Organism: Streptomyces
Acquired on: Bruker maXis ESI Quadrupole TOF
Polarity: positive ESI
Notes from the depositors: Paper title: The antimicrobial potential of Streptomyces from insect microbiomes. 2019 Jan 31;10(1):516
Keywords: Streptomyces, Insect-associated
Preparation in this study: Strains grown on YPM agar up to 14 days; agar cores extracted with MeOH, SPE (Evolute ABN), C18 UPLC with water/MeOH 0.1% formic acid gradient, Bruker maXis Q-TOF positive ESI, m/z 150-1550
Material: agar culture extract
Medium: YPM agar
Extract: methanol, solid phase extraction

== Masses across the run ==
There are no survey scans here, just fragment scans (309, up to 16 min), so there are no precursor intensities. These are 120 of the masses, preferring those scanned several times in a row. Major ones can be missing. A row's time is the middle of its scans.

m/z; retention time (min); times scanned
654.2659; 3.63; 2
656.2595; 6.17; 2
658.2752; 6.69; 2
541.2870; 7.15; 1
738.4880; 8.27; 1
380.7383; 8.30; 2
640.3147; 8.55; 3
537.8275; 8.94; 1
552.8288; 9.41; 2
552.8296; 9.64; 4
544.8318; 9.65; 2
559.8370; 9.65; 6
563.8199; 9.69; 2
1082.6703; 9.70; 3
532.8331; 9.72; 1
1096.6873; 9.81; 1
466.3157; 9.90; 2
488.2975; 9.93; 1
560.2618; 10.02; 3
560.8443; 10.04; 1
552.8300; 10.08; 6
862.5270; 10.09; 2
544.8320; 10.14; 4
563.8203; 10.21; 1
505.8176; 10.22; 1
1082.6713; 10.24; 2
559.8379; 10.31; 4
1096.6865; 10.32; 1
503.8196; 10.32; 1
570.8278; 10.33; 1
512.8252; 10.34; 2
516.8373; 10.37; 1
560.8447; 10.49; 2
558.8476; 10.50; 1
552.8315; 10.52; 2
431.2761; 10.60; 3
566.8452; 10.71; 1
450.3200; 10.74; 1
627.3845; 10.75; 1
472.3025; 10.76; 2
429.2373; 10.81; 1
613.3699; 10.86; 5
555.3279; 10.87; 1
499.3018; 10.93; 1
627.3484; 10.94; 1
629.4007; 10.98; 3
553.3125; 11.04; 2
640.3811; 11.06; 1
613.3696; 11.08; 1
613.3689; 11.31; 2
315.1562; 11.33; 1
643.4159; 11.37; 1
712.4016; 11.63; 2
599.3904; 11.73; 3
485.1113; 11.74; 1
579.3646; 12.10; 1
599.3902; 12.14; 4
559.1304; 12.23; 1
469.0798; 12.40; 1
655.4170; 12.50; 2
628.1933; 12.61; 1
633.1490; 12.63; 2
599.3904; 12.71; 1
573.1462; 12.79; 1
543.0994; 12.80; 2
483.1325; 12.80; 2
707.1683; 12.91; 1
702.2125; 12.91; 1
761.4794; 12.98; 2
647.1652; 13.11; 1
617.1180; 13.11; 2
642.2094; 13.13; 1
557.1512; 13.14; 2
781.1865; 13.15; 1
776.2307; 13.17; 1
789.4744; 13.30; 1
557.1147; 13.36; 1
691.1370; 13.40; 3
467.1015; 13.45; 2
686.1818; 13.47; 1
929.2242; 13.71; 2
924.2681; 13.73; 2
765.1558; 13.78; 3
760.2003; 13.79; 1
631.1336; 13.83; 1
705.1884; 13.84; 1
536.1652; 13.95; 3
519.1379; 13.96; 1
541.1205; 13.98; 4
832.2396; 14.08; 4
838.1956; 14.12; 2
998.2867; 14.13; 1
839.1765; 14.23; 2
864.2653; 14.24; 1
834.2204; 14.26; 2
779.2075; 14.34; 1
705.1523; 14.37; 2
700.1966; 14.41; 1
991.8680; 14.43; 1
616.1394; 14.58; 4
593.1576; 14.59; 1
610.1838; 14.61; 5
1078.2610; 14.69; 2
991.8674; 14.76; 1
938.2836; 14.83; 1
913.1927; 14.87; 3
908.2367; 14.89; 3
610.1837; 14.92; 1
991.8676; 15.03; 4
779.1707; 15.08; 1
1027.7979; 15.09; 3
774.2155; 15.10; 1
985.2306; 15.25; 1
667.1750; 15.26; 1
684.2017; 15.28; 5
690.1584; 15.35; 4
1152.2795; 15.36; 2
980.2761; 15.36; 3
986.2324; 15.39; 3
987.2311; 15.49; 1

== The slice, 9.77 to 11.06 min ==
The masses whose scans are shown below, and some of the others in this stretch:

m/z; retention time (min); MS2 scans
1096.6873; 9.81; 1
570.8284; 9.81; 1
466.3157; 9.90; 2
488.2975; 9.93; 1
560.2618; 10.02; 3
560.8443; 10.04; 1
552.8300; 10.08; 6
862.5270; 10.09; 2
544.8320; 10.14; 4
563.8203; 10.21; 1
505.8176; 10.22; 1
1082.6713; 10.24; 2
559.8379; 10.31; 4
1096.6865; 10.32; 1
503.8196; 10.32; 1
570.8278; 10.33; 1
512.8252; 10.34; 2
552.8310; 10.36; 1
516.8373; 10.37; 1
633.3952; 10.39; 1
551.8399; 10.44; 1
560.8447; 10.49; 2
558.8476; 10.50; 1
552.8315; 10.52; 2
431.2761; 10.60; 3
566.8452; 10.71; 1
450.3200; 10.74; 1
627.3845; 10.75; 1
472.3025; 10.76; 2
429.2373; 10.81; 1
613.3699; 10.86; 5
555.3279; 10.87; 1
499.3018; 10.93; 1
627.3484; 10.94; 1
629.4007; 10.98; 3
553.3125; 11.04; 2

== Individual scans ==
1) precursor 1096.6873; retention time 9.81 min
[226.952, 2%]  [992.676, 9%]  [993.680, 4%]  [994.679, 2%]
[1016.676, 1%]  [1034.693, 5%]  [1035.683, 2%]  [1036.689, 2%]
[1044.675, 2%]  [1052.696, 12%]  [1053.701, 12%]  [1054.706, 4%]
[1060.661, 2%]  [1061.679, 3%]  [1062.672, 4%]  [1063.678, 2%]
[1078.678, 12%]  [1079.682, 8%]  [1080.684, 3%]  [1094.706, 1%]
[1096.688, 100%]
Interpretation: Ion formula C57H98N3O17+; adduct and structure open.

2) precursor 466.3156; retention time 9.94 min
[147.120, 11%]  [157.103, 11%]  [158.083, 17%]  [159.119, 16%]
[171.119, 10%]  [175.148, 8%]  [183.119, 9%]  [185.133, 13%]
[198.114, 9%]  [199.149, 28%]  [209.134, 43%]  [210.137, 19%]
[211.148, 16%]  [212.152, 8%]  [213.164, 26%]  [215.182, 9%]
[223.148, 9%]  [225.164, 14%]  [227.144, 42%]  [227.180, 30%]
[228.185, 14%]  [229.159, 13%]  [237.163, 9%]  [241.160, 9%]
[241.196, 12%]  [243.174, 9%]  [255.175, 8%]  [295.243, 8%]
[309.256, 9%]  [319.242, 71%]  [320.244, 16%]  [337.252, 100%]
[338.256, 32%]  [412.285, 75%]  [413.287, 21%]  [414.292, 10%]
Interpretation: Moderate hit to glycocholic acid, CC(CCC(=O)NCC(=O)O)C1CCC2C3C(O)CC4CC(O)CCC4(C)C3CC(O)C12C; C26H43NO6 as [M+H]+. The formula is firmer than the structure. Belongs to Lipids and lipid-like molecules / Steroids and steroid derivatives.
Peak formulas, by exact mass:
m/z 157.103 C12H13+
m/z 158.083 C7H12NO3+
m/z 159.119 C12H15+
m/z 171.119 C13H15+
m/z 183.119 C14H15+
m/z 185.133 C14H17+
m/z 199.149 C15H19+
m/z 209.134 C16H17+
m/z 211.148 C16H19+
m/z 213.164 C16H21+
m/z 223.148 C17H19+
m/z 225.164 C17H21+
m/z 227.144 C16H19O+
m/z 227.180 C17H23+
m/z 229.159 C16H21O+
m/z 237.163 C18H21+
m/z 241.160 C17H21O+
m/z 241.196 C18H25+
m/z 243.174 C17H23O+
m/z 319.242 C24H31+
m/z 337.252 C24H33O+
m/z 412.285 C26H38NO3+

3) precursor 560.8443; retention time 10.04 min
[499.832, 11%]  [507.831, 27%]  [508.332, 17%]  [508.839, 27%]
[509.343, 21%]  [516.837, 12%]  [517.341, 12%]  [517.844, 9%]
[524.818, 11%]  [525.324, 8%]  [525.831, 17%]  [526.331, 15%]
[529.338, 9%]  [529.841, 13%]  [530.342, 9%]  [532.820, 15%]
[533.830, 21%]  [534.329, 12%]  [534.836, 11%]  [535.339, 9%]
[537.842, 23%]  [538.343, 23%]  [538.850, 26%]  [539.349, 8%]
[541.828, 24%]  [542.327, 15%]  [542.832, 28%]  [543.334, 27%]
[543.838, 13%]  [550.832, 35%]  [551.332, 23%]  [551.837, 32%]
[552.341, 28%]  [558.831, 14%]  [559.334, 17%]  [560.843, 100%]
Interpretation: Reads as inorganic or metal-containing ion. Confidence 0.80.

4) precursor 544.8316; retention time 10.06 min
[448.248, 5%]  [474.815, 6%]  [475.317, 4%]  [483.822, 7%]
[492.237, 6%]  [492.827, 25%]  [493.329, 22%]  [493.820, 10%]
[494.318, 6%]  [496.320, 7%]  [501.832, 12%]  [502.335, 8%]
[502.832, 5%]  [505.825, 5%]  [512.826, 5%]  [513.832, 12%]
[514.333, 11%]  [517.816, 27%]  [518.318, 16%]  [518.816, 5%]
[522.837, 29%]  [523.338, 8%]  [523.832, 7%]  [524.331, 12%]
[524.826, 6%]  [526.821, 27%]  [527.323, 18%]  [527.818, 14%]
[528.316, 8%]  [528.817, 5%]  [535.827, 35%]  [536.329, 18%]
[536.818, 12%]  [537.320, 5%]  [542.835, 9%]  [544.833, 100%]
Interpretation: Precursor loses H2O to 526.821, HF to 524.826, HNCO to 501.832.

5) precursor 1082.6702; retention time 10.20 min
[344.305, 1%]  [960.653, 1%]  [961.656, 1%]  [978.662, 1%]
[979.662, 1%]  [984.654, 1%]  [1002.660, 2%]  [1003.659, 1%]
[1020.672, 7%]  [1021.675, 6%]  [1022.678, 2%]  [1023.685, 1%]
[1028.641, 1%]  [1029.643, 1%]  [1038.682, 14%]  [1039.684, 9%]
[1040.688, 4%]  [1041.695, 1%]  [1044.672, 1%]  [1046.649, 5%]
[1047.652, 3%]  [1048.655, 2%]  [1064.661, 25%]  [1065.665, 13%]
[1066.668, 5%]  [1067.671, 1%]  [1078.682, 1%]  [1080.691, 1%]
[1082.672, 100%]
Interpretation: Likely formula C56H95N3O17 ([M+H]+, ion C56H96N3O17+). Confidence 0.86.
Possible structures for C56H95N3O17 [M+H]+ (probability):
0.11 CN=C(NC)NCCCC=CCCCC(C)C1OC(=O)C=CC=CC(C)C(O)CC(O)C(C)C(O)CCC(C)C(O)CC2(O)OC(CC(OC(=O)CC(=O)O)CC(O)CC(O)CC(O)C(C)=CC=CC1C)CC(O)C2O
0.08 Azalomycin F4, CN=C(N)NCCCC=CCCCC(C)C1OC(=O)C(C)=CC=CC(C)C(O)CC(O)C(C)C(O)CCC(C)C(O)CC2(O)OC(CC(O)CC(OC(=O)CC(=O)O)CC(O)CC(O)C(C)=CC=CC1C)CC(O)C2O
0.06 Azalomycin F4a, CN=C(N)NCCCC=CCCCC(C)C1OC(=O)C(C)=CC=CC(C)C(O)CC(O)C(C)C(O)CCC(C)C(O)CC2(O)OC(CC(OC(=O)CC(=O)O)CC(O)CC(O)CC(O)C(C)=CC=CC1C)CC(O)C2O
0.04 Shurimycin A, CNC(=N)NCCCC=CCCCC(C)C1OC(=O)C=CC=CC(C)C(O)CC(O)C(C)C(O)CCC(C)C(O)CC2(O)OC(CC(OC(=O)CC(=O)O)CC(O)CC(O)C(C)C(O)C(C)=CC=CC1C)CC(O)C2O
0.71 none of these
Peak formulas, by exact mass:
m/z 1038.682 C55H96N3O15+
m/z 1046.649 C56H92N3O15+
m/z 1064.661 C56H94N3O16+
m/z 1082.672 C56H96N3O17+ precursor

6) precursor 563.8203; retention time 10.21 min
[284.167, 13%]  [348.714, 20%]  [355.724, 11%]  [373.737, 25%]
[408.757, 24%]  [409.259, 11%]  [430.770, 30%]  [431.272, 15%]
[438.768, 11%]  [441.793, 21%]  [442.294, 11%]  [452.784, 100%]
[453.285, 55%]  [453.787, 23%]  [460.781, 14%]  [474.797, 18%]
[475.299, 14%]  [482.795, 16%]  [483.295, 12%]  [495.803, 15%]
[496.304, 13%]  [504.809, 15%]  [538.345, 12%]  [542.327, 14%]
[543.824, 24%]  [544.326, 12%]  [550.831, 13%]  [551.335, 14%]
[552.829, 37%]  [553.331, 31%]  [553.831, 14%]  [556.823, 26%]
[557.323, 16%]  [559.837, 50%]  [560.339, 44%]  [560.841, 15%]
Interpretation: Reads as inorganic or metal-containing ion. Confidence 0.80.

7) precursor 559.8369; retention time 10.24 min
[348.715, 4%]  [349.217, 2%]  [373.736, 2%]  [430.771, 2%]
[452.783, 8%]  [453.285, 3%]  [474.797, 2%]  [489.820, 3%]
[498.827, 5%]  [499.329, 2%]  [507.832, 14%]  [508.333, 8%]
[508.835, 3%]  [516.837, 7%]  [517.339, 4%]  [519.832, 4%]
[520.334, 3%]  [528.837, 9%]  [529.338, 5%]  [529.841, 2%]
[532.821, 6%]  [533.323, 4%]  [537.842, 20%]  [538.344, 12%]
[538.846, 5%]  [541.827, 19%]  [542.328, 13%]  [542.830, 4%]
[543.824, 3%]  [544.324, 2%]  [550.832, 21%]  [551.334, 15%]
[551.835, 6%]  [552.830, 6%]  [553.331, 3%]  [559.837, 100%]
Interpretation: Reads as inorganic or metal-containing ion. Confidence 0.80.

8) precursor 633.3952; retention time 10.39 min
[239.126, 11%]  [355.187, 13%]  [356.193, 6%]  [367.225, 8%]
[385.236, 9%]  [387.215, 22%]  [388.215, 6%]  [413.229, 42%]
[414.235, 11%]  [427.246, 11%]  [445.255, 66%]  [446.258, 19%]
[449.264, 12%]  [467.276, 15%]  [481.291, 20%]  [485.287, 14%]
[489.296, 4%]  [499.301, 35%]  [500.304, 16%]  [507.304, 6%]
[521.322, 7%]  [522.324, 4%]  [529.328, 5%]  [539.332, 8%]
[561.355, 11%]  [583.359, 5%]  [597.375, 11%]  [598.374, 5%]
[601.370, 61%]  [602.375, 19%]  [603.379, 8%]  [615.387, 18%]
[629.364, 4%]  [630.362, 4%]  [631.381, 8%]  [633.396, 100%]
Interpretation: Precursor loses H2O to 615.387, CH4O to 601.370, 2 H2O to 597.375. Ranked ion formulas (unconfirmed): C36H58O7P+, score 0.20.

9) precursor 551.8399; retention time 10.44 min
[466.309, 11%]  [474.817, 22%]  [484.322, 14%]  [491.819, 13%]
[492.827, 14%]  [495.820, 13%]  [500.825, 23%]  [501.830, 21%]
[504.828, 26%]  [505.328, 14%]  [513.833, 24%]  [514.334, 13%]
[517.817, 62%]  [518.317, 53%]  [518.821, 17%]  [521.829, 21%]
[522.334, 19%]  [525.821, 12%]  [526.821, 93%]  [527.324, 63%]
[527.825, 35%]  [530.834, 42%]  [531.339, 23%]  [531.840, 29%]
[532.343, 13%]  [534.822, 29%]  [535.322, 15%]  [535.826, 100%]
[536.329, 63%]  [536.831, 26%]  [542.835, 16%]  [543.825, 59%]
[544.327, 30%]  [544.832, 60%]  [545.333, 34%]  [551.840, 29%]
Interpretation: Reads as inorganic or metal-containing ion. Confidence 0.80.

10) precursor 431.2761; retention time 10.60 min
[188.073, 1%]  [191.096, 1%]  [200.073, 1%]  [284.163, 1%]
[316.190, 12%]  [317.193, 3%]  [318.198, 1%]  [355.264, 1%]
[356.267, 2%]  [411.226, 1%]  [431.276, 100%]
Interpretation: Ion formula C24H40NaO5+; adduct and structure open. Another ion of the same compound would help confirm this.

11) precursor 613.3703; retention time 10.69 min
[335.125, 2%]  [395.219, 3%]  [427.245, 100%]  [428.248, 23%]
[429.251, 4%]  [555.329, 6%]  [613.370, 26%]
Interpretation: Likely formula C34H54O8 ([M+Na]+, ion C34H54NaO8+). Confidence 0.98. Likely class: Macrolides and analogues.

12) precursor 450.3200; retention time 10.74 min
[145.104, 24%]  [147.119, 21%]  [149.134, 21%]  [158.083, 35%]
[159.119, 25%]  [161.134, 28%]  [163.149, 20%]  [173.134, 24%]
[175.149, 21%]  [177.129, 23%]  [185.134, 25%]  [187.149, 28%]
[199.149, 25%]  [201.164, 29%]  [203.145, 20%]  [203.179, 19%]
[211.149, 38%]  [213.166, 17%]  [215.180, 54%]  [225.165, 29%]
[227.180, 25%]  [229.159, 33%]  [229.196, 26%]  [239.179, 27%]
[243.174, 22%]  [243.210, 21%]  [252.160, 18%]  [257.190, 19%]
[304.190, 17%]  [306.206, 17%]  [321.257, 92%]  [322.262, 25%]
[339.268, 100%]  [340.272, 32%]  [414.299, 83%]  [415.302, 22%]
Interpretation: Likely Glycoursodeoxycholic acid, CC(CCC(=O)NCC(=O)O)C1CCC2C3C(O)CC4CC(O)CCC4(C)C3CCC12C (C26H43NO5, [M+H]+). Confidence 0.80. Likely class: Steroids and steroid derivatives.
Possible structures for C26H43NO5 [M+H]+ (probability):
0.80 Glycoursodeoxycholic acid, CC(CCC(=O)NCC(=O)O)C1CCC2C3C(O)CC4CC(O)CCC4(C)C3CCC12C
0.03 glycodeoxycholic acid, CC(CCC(=O)NCC(=O)O)C1CCC2C3CCC4CC(O)CCC4(C)C3CC(O)C12C
0.17 none of these
Peak formulas, by exact mass:
m/z 147.119 C11H15+
m/z 149.134 C11H17+
m/z 158.083 C7H12NO3+ from *C(C)CCC(=O)NCC(=O)O
m/z 159.119 C12H15+
m/z 161.134 C12H17+
m/z 163.149 C12H19+
m/z 173.134 C13H17+
m/z 175.149 C13H19+
m/z 177.129 C12H17O+
m/z 185.134 C14H17+
m/z 187.149 C14H19+
m/z 199.149 C15H19+
m/z 201.164 C15H21+
m/z 203.145 C14H19O+
m/z 203.179 C15H23+
m/z 211.149 C16H19+
m/z 213.166 C16H21+
m/z 215.180 C16H23+
m/z 225.165 C17H21+
m/z 227.180 C17H23+
m/z 229.159 C16H21O+
m/z 229.196 C17H25+
m/z 239.179 C18H23+
m/z 243.174 C17H23O+
m/z 243.210 C18H27+
m/z 252.160 C14H22NO3+
m/z 257.190 C18H25O+
m/z 304.190 C18H26NO3+
m/z 306.206 C18H28NO3+
m/z 321.257 C24H33+
m/z 339.268 C24H35O+
m/z 414.299 C26H40NO3+

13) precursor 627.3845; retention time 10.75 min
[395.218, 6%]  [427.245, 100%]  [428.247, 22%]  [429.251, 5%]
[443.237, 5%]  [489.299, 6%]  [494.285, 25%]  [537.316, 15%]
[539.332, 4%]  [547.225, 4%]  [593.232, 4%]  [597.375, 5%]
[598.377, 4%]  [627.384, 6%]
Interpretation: Ranked ion formulas (unconfirmed): C35H56NaO8+, score 0.08.

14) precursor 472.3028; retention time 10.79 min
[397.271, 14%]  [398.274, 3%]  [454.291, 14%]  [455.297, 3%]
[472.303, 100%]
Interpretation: Appears at about the same time as scan 12, and together they fit one molecule, C26H43NO5, as [M+H]+ there and [M+Na]+ here. From this scan alone: Tentatively glycodeoxycholic acid, CC(CCC(=O)NCC(=O)O)C1CCC2C3CCC4CC(O)CCC4(C)C3CC(O)C12C (C26H43NO5, [M+Na]+). Confidence 0.68. Likely class: Steroids and steroid derivatives.
Possible structures for C26H43NO5 [M+Na]+ (probability):
0.68 glycodeoxycholic acid, CC(CCC(=O)NCC(=O)O)C1CCC2C3CCC4CC(O)CCC4(C)C3CC(O)C12C
0.04 Glycoursodeoxycholic acid, CC(CCC(=O)NCC(=O)O)C1CCC2C3C(O)CC4CC(O)CCC4(C)C3CCC12C
0.04 Glycohyodeoxycholic acid, CC(CCC(=O)NCC(=O)O)C1CCC2C3CC(O)C4CC(O)CCC4(C)C3CCC12C
0.24 none of these
Peak formulas, by exact mass:
m/z 397.271 C24H38NaO3+
m/z 454.291 C26H41NNaO4+
m/z 472.303 C26H43NNaO5+ precursor

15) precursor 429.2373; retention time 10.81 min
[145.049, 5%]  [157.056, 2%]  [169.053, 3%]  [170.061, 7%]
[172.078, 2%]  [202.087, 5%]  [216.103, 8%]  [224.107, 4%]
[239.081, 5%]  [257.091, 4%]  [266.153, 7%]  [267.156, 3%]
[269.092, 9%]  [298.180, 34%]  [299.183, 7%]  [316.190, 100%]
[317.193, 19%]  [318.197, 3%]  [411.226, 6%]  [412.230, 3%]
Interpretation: Likely formula C24H32N2O5 ([M+H]+, ion C24H33N2O5+). Confidence 0.87.
Possible structures for C24H32N2O5 [M+H]+ (probability):
0.39 Virantmycin C, COCC(O)(CCC(C)=C(C)C)C1Cc2cc(C(=O)NC3=C(O)CCC3=O)ccc2N1
0.21 Virantmycin B, COCC1(CCC(C)=C(C)C)Nc2ccc(C(=O)NC3=C(O)CCC3=O)cc2CC1O
0.40 none of these
Peak formulas, by exact mass:
m/z 145.049 C6H9O4+
m/z 170.061 C11H8NO+
m/z 202.087 C12H12NO2+
m/z 216.103 C13H14NO2+
m/z 239.081 C14H11N2O2+
m/z 266.153 C18H20NO+
m/z 269.092 C15H13N2O3+
m/z 298.180 C19H24NO2+
m/z 316.190 C19H26NO3+
m/z 411.226 C24H31N2O4+

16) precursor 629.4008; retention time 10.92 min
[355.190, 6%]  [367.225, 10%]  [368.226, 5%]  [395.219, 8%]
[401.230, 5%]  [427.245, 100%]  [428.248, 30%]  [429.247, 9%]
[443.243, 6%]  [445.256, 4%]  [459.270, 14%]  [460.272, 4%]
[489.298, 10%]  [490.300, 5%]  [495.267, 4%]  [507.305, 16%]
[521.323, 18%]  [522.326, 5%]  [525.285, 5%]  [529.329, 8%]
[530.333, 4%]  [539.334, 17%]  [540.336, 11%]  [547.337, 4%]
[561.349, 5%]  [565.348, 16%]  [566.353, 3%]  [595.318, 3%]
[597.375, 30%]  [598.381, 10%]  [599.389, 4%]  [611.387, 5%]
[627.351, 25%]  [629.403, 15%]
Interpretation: Precursor loses CH4O to 597.375. Ranked ion formulas (unconfirmed): C32H57N2O10+, score 0.10.

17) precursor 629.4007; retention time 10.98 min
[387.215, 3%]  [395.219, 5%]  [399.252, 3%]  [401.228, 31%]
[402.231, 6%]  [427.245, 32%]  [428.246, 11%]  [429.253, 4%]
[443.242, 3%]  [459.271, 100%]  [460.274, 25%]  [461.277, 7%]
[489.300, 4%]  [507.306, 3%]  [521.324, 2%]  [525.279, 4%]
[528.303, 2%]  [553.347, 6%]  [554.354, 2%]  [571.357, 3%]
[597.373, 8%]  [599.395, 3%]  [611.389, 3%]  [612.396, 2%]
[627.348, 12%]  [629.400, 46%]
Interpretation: Ranked ion formulas (unconfirmed): C32H57N2O10+, score 0.09.

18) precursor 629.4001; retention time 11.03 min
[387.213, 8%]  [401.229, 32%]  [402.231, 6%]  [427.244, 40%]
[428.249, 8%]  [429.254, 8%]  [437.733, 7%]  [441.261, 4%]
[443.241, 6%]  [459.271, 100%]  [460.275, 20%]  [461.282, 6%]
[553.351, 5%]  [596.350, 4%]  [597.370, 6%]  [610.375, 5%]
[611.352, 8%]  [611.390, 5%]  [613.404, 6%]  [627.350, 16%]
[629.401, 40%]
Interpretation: Ranked ion formulas (unconfirmed): C32H57N2O10+, score 0.51. The first would be C32H56N2O10 as [M+H]+. Assuming C32H57N2O10+: fragments: 611.390 C32H55N2O9+, 553.351 C29H49N2O8+, 461.282 C22H41N2O8+, 459.271 C22H39N2O8+, 443.241 C21H35N2O8+, 429.254 C22H37O8+, 427.244 C21H35N2O7+, 401.229 C19H33N2O7+, 387.213 C18H31N2O7+.

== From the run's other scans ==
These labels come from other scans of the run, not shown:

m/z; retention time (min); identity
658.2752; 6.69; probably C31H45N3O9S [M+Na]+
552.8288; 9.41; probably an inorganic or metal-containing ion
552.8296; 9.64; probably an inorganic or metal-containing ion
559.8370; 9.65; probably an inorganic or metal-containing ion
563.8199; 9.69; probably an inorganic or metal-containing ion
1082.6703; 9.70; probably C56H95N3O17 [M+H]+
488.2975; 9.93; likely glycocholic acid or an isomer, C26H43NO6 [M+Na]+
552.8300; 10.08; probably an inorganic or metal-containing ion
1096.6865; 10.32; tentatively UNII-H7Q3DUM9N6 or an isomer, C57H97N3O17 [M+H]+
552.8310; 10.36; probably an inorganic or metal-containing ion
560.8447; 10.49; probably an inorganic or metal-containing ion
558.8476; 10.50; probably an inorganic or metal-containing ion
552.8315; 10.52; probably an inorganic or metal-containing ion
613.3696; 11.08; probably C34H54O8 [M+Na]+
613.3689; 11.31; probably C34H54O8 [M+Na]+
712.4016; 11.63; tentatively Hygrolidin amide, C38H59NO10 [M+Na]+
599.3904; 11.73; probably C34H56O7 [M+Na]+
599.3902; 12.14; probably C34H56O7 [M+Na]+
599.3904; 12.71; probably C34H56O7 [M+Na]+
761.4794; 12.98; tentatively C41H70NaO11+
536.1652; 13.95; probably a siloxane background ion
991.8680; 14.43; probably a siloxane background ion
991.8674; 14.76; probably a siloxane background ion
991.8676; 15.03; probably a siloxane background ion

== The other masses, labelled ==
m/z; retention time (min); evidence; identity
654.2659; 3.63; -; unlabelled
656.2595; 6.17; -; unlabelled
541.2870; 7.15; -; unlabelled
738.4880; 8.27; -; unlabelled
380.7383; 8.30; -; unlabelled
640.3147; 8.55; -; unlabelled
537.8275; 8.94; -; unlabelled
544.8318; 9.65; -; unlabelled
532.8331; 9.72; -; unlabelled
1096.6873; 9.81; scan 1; probably C57H98N3O17+
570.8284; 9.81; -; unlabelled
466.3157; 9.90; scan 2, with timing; probably [M+H]+ of the molecule that gives 488.2975 (likely glycocholic acid or an isomer)
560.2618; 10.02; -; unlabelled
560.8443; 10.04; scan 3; probably an inorganic or metal-containing ion
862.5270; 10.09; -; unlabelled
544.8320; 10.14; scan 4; unlabelled
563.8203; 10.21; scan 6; probably an inorganic or metal-containing ion
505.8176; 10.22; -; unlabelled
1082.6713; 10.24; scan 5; probably C56H95N3O17 [M+H]+
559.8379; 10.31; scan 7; probably an inorganic or metal-containing ion
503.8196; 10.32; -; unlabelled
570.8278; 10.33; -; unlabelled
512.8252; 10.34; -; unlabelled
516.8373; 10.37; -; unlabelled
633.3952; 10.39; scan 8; unlabelled
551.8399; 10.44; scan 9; probably an inorganic or metal-containing ion
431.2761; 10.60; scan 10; probably C24H40NaO5+
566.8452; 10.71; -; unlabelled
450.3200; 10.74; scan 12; likely Glycoursodeoxycholic acid, C26H43NO5 [M+H]+
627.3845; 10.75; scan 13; unlabelled
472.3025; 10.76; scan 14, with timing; tentatively glycodeoxycholic acid, C26H43NO5 [M+Na]+, though it may just be [M+Na]+ of the molecule that gives 450.3200 (likely Glycoursodeoxycholic acid)
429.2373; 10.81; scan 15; probably C24H32N2O5 [M+H]+
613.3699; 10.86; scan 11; probably C34H54O8 [M+Na]+
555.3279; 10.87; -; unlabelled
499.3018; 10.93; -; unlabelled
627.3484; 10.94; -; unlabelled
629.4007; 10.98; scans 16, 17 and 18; unlabelled
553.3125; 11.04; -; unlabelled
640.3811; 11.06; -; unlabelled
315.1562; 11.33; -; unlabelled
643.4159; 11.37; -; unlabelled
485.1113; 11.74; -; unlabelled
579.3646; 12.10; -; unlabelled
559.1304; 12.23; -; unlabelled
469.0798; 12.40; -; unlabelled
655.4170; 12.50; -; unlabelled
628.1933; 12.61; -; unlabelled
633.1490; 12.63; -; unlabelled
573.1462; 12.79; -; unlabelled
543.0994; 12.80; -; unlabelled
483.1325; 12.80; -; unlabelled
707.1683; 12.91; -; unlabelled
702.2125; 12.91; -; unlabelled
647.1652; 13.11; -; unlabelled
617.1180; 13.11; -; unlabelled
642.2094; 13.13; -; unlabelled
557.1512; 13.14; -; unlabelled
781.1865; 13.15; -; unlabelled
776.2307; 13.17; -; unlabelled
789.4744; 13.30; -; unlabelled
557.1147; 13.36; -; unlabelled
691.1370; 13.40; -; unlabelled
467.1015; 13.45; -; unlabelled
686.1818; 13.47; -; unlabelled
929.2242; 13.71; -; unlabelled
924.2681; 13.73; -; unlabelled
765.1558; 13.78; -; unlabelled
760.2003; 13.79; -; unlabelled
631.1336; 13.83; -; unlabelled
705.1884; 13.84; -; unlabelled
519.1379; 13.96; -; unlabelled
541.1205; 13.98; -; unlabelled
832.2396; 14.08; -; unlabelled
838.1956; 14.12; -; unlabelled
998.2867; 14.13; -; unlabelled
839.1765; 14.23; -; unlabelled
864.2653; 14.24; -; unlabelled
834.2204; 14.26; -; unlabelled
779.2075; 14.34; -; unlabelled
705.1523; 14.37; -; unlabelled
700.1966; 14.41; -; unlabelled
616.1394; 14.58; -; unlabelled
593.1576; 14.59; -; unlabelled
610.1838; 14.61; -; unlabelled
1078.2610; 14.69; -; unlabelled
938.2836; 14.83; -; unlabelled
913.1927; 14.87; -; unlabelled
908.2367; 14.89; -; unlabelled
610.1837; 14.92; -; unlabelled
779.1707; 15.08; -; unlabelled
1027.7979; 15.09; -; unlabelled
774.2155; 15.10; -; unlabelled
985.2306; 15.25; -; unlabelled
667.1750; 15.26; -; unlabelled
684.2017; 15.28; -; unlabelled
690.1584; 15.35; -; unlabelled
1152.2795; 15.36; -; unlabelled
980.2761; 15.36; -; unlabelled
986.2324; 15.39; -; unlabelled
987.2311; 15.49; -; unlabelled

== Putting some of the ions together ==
- At 9.93 min, 2 masses probably come from one molecule, likely glycocholic acid or an isomer (C26H43NO6): 488.2975 [M+Na]+ and 466.3157 [M+H]+.